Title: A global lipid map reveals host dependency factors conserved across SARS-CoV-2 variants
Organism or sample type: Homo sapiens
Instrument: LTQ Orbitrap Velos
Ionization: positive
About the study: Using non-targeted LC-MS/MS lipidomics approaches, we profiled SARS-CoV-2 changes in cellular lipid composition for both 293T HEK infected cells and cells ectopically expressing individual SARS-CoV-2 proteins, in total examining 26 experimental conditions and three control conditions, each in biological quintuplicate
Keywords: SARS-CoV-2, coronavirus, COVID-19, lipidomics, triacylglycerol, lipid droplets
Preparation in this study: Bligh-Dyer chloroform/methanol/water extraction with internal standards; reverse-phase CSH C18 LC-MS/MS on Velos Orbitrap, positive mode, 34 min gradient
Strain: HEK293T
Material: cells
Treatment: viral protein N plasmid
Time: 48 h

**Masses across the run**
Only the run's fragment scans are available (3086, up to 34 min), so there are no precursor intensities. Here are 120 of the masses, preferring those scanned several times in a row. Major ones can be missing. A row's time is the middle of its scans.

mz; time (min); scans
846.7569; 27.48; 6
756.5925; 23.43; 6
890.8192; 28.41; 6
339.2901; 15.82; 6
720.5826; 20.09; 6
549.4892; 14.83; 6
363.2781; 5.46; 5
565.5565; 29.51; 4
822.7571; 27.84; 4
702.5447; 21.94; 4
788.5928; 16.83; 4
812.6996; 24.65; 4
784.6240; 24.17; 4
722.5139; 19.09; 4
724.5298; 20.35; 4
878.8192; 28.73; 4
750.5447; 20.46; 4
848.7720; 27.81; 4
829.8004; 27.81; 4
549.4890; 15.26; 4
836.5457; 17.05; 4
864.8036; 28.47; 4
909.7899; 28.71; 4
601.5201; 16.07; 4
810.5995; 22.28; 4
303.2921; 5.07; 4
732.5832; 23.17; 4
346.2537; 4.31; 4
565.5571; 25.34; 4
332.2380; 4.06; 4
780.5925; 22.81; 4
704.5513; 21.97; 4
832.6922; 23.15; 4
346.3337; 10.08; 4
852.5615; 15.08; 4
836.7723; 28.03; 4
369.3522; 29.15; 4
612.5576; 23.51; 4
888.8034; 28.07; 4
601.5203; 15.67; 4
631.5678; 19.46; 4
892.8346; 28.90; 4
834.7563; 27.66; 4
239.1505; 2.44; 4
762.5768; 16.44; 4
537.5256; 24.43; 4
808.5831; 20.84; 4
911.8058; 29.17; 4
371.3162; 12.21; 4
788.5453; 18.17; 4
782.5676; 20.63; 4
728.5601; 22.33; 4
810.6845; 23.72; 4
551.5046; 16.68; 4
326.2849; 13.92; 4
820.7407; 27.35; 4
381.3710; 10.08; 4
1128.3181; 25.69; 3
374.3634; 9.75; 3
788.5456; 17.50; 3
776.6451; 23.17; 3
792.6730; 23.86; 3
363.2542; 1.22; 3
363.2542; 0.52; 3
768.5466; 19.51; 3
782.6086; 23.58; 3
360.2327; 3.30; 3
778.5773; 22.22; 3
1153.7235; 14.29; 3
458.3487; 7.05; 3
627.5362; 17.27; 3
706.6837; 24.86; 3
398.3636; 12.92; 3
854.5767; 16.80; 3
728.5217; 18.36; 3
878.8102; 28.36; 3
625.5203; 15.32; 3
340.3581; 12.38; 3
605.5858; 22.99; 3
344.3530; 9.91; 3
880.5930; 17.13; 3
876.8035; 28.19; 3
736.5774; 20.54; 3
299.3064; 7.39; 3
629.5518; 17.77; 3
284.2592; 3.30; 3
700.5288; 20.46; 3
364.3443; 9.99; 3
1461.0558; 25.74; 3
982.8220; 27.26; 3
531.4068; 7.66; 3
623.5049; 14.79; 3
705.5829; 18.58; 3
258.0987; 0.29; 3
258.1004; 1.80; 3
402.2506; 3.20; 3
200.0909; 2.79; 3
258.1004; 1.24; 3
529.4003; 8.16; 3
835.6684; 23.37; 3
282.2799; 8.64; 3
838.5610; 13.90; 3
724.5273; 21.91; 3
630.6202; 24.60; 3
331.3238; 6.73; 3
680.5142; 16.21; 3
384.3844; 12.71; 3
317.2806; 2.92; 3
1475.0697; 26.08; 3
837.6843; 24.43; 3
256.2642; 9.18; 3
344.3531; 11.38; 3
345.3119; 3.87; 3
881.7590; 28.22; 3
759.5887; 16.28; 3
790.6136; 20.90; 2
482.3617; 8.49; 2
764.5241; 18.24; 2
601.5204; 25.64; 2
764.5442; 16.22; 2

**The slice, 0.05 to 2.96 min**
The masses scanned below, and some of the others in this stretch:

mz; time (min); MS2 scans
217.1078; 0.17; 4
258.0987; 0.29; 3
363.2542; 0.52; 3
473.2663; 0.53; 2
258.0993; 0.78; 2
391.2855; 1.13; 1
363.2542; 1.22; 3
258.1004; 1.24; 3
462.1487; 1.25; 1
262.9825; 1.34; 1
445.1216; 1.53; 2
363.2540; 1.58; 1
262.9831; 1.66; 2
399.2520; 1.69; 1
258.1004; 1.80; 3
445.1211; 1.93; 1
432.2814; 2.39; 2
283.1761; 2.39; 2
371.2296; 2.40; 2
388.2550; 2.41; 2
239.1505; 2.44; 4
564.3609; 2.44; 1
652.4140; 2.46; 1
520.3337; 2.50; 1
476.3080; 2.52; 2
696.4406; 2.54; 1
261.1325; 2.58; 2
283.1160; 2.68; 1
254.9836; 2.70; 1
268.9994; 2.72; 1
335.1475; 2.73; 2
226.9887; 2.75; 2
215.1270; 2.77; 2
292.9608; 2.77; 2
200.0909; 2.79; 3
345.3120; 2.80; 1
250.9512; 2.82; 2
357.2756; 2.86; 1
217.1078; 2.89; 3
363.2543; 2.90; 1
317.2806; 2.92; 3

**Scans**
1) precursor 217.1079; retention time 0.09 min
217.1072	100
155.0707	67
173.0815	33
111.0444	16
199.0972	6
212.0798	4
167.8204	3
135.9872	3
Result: C10H17O5+ fits the precursor's mass; [M+H]+ of C10H16O5. Structure not assigned.
Peaks:
- 217.1072: precursor
- 199.0972: C10H15O4+ loss of H2O
- 173.0815: C8H13O4+ loss of C2H4O
- 155.0707: C8H11O3+ loss of C2H6O2
- 111.0444: C6H7O2+ loss of C4H10O3

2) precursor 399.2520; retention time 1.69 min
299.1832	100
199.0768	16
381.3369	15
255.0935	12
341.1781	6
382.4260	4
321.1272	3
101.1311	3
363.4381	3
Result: Best ion formula, uncertain: C18H40O7P+. This scan alone may not settle the call.

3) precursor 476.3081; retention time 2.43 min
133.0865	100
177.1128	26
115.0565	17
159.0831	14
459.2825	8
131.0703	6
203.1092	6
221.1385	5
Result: Best structure, with high confidence: decaethylene glycol, OCCOCCOCCOCCOCCOCCOCCOCCOCCOCCO (C20H42O11, [M+NH4]+). Confidence 0.91.
Peaks:
- 459.2825: C20H43O11+ loss of NH3
- 221.1385: C10H21O5+
- 177.1128: C8H17O4+
- 133.0865: C6H13O3+
- 131.0703: C6H11O3+
Candidates for C20H42O11 [M+NH4]+, with the chance of each:
- decaethylene glycol, OCCOCCOCCOCCOCCOCCOCCOCCOCCOCCO, p=91%
- not listed, p=9%

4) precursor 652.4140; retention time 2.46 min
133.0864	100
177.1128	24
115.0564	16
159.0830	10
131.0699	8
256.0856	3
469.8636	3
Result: [M+NH4]+ of C28H58O15; best candidate, uncertain: HO-PEG14-OH, OCCOCCOCCOCCOCCOCCOCCOCCOCCOCCOCCOCCOCCOCCO. This scan alone may not settle the call. Confidence 0.67.
Peaks:
- 177.1128: C8H17O4+
- 133.0864: C6H13O3+
- 131.0699: C6H11O3+
Candidates for C28H58O15 [M+NH4]+, with the chance of each:
- HO-PEG14-OH, OCCOCCOCCOCCOCCOCCOCCOCCOCCOCCOCCOCCOCCOCCO, p=67%
- not listed, p=33%

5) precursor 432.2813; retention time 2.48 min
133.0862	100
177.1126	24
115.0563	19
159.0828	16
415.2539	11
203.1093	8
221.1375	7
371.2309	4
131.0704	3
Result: Best ion formula, uncertain: C18H42NO10+. Another ion of the same compound would help confirm this. Confidence 0.67.
Peaks:
- 415.2539: C18H39O10+ loss of NH3
- 177.1126: C8H17O4+
- 133.0862: C6H13O3+

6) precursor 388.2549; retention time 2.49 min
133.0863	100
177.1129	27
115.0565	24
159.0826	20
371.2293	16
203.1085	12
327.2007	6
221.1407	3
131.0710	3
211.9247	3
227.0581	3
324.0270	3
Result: [M+NH4]+ of C16H34O9, probably Octaethylene glycol, OCCOCCOCCOCCOCCOCCOCCOCCO. This scan alone may not settle the call. Confidence 0.72.
Peaks:
- 371.2293: C16H35O9+ loss of NH3
- 177.1129: C8H17O4+
- 133.0863: C6H13O3+
Candidates for C16H34O9 [M+NH4]+, with the chance of each:
- Octaethylene glycol, OCCOCCOCCOCCOCCOCCOCCOCCO, p=72%
- not listed, p=28%

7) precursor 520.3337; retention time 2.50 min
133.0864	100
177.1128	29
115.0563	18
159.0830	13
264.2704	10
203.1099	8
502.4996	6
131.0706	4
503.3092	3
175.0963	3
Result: [M+NH4]+ of C22H46O12, probably undecaethylene glycol, OCCOCCOCCOCCOCCOCCOCCOCCOCCOCCOCCO. Confidence 0.80.
Peaks:
- 177.1128: C8H17O4+
- 133.0864: C6H13O3+
- 131.0706: C6H11O3+
Candidates for C22H46O12 [M+NH4]+, with the chance of each:
- undecaethylene glycol, OCCOCCOCCOCCOCCOCCOCCOCCOCCOCCOCCO, p=80%
- not listed, p=20%

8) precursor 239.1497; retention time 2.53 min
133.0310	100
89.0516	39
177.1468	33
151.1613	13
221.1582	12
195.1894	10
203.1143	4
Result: The ion is C10H23O6+. This scan alone may not settle the call. Much of the strong signal is not assigned to this ion.

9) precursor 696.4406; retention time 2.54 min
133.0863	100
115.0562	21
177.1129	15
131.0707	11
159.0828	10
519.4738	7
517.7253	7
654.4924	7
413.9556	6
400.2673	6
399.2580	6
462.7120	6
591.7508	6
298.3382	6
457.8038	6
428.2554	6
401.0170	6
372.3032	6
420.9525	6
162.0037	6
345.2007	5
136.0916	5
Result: [M+NH4]+ of C30H62O16, probably HO-PEG15-OH, OCCOCCOCCOCCOCCOCCOCCOCCOCCOCCOCCOCCOCCOCCOCCO. This scan alone may not settle the call. Confidence 0.70.
Peaks:
- 177.1129: C8H17O4+
- 162.0037: C4H4NO6+
- 133.0863: C6H13O3+
- 131.0707: C6H11O3+
Candidates for C30H62O16 [M+NH4]+, with the chance of each:
- HO-PEG15-OH, OCCOCCOCCOCCOCCOCCOCCOCCOCCOCCOCCOCCOCCOCCOCCO, p=70%
- not listed, p=30%

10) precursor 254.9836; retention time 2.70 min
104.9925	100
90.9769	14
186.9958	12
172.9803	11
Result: Reads as salt cluster ion (C5H7O6Na4+). Confidence 0.97.

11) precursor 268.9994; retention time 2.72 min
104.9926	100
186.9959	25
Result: Reads as salt cluster ion (C6H9O6Na4+). Confidence 0.97.

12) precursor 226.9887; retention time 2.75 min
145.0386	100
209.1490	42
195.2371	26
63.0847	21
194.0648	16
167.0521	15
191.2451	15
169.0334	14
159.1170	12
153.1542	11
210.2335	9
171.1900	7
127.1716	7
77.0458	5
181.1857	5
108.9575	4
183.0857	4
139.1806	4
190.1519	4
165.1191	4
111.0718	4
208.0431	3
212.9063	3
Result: Reads as inorganic or metal-containing ion. This scan alone may not settle the call. Confidence 0.78.

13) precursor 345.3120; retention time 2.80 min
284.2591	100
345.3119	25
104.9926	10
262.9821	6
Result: Best ion formula, uncertain: C19H41N2O3+. Confidence 0.54.
Peaks:
- 345.3119: precursor
- 284.2591: C17H34NO2+ loss of C2H7NO
Candidates for C19H40N2O3 [M+H]+, with the chance of each:
- C[N+](C)([O-])CCCNC(=O)CCCCCCCCCCCCCO (in silico), p=13%
- not listed, p=87%

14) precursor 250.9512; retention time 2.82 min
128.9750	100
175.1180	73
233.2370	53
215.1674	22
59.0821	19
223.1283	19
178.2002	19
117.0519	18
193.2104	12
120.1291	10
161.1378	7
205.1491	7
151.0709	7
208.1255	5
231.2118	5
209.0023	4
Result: Best ion formula, uncertain: C7H2Cl2N4NaO+. This scan alone may not settle the call. Much of the strong signal is not assigned to this ion.

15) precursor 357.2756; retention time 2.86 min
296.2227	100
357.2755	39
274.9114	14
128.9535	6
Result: Best ion formula, uncertain: C19H37N2O4+. Another ion of the same compound would help confirm this. Confidence 0.60.
Peaks:
- 357.2755: precursor
- 296.2227: C17H30NO3+ loss of C2H7NO

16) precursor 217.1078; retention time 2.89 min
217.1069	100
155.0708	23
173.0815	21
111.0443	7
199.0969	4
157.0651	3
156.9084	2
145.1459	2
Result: [M+H]+ of C10H16O5; best candidate, uncertain: Lactone G (AA-DEG), O=C1CCCCC(=O)OCCOCCO1. This scan alone may not settle the call. Confidence 0.60.
Peaks:
- 217.1069: precursor
- 199.0969: C10H15O4+ loss of H2O
- 173.0815: C8H13O4+ loss of C2H4O
- 155.0708: C8H11O3+ loss of C2H6O2
- 111.0443: C6H7O2+ loss of C4H10O3
Candidates, with the chance of each:
- Lactone G (AA-DEG), O=C1CCCCC(=O)OCCOCCO1 as [M+H]+, p=60%
- bis(2-hydroxyethyl) hexanedioate, O=C(CCCCC(=O)OCCO)OCCO as [M+H-H2O]+, p=6%
- 6-[2-(2-hydroxyethoxy)ethoxy]-6-oxohexanoic acid, O=C(O)CCCCC(=O)OCCOCCO as [M+H-H2O]+, p=5%
- not listed, p=29%

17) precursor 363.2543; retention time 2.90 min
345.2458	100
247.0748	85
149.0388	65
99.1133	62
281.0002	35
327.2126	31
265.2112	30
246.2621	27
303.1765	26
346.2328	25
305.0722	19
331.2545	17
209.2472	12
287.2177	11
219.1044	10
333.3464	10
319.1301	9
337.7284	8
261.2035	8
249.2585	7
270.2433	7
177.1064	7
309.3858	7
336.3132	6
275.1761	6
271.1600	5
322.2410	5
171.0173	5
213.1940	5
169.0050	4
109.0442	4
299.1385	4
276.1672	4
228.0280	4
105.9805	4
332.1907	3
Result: Best ion formula, uncertain: C22H35O4+. This scan alone may not settle the call. Much of the strong signal is not assigned to this ion.

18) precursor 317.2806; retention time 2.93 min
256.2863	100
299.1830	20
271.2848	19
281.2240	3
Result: The ion is C17H37N2O3+. This scan alone may not settle the call.

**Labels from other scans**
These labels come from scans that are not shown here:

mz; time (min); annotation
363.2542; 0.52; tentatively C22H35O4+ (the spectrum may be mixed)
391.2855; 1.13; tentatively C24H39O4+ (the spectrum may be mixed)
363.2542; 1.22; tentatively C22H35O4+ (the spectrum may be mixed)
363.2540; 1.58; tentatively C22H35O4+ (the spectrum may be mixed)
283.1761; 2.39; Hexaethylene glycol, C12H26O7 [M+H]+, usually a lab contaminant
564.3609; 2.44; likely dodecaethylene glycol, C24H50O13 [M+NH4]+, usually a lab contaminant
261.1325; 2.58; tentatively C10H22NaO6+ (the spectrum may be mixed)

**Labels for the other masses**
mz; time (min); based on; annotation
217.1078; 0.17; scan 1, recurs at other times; probably C10H16O5 [M+H]+ (perhaps background, or a peak's tail)
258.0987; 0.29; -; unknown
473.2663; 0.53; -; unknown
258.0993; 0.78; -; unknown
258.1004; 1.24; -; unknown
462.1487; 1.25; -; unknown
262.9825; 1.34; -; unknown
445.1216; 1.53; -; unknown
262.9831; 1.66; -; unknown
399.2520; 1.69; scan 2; tentatively C18H40O7P+
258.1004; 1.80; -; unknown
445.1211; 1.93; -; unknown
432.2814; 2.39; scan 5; tentatively C18H42NO10+, in a PEG-type series, so probably a contaminant
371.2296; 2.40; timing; probably [M+H]+ of the molecule that gives 388.2550 (likely Octaethylene glycol), usually a lab contaminant
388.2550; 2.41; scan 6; likely Octaethylene glycol, C16H34O9 [M+NH4]+, usually a lab contaminant
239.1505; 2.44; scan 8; probably C10H23O6+ (the spectrum may be mixed)
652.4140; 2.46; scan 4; tentatively HO-PEG14-OH, C28H58O15 [M+NH4]+, usually a lab contaminant
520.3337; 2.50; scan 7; likely undecaethylene glycol, C22H46O12 [M+NH4]+, usually a lab contaminant
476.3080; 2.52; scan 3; decaethylene glycol, C20H42O11 [M+NH4]+, usually a lab contaminant
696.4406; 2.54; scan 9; likely HO-PEG15-OH, C30H62O16 [M+NH4]+, usually a lab contaminant
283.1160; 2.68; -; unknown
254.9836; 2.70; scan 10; probably a salt cluster ion
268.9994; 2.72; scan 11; probably a salt cluster ion
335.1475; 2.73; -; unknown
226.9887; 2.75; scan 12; probably an inorganic or metal-containing ion
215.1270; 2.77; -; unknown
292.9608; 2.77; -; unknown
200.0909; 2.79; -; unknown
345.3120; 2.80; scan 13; tentatively C19H41N2O3+
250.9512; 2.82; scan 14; tentatively C7H2Cl2N4NaO+ (the spectrum may be mixed)
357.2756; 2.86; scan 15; tentatively C19H37N2O4+
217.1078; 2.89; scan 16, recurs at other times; tentatively Lactone G (AA-DEG), C10H16O5 [M+H]+, usually a lab contaminant (perhaps background, or a peak's tail)
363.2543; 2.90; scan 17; tentatively C22H35O4+ (the spectrum may be mixed)
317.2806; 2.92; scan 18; probably C17H37N2O3+

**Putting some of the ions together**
- At 2.41 min, 2 masses probably come from one molecule, likely Octaethylene glycol (C16H34O9), usually a lab contaminant: 388.2550 [M+NH4]+ and 371.2296 [M+H]+.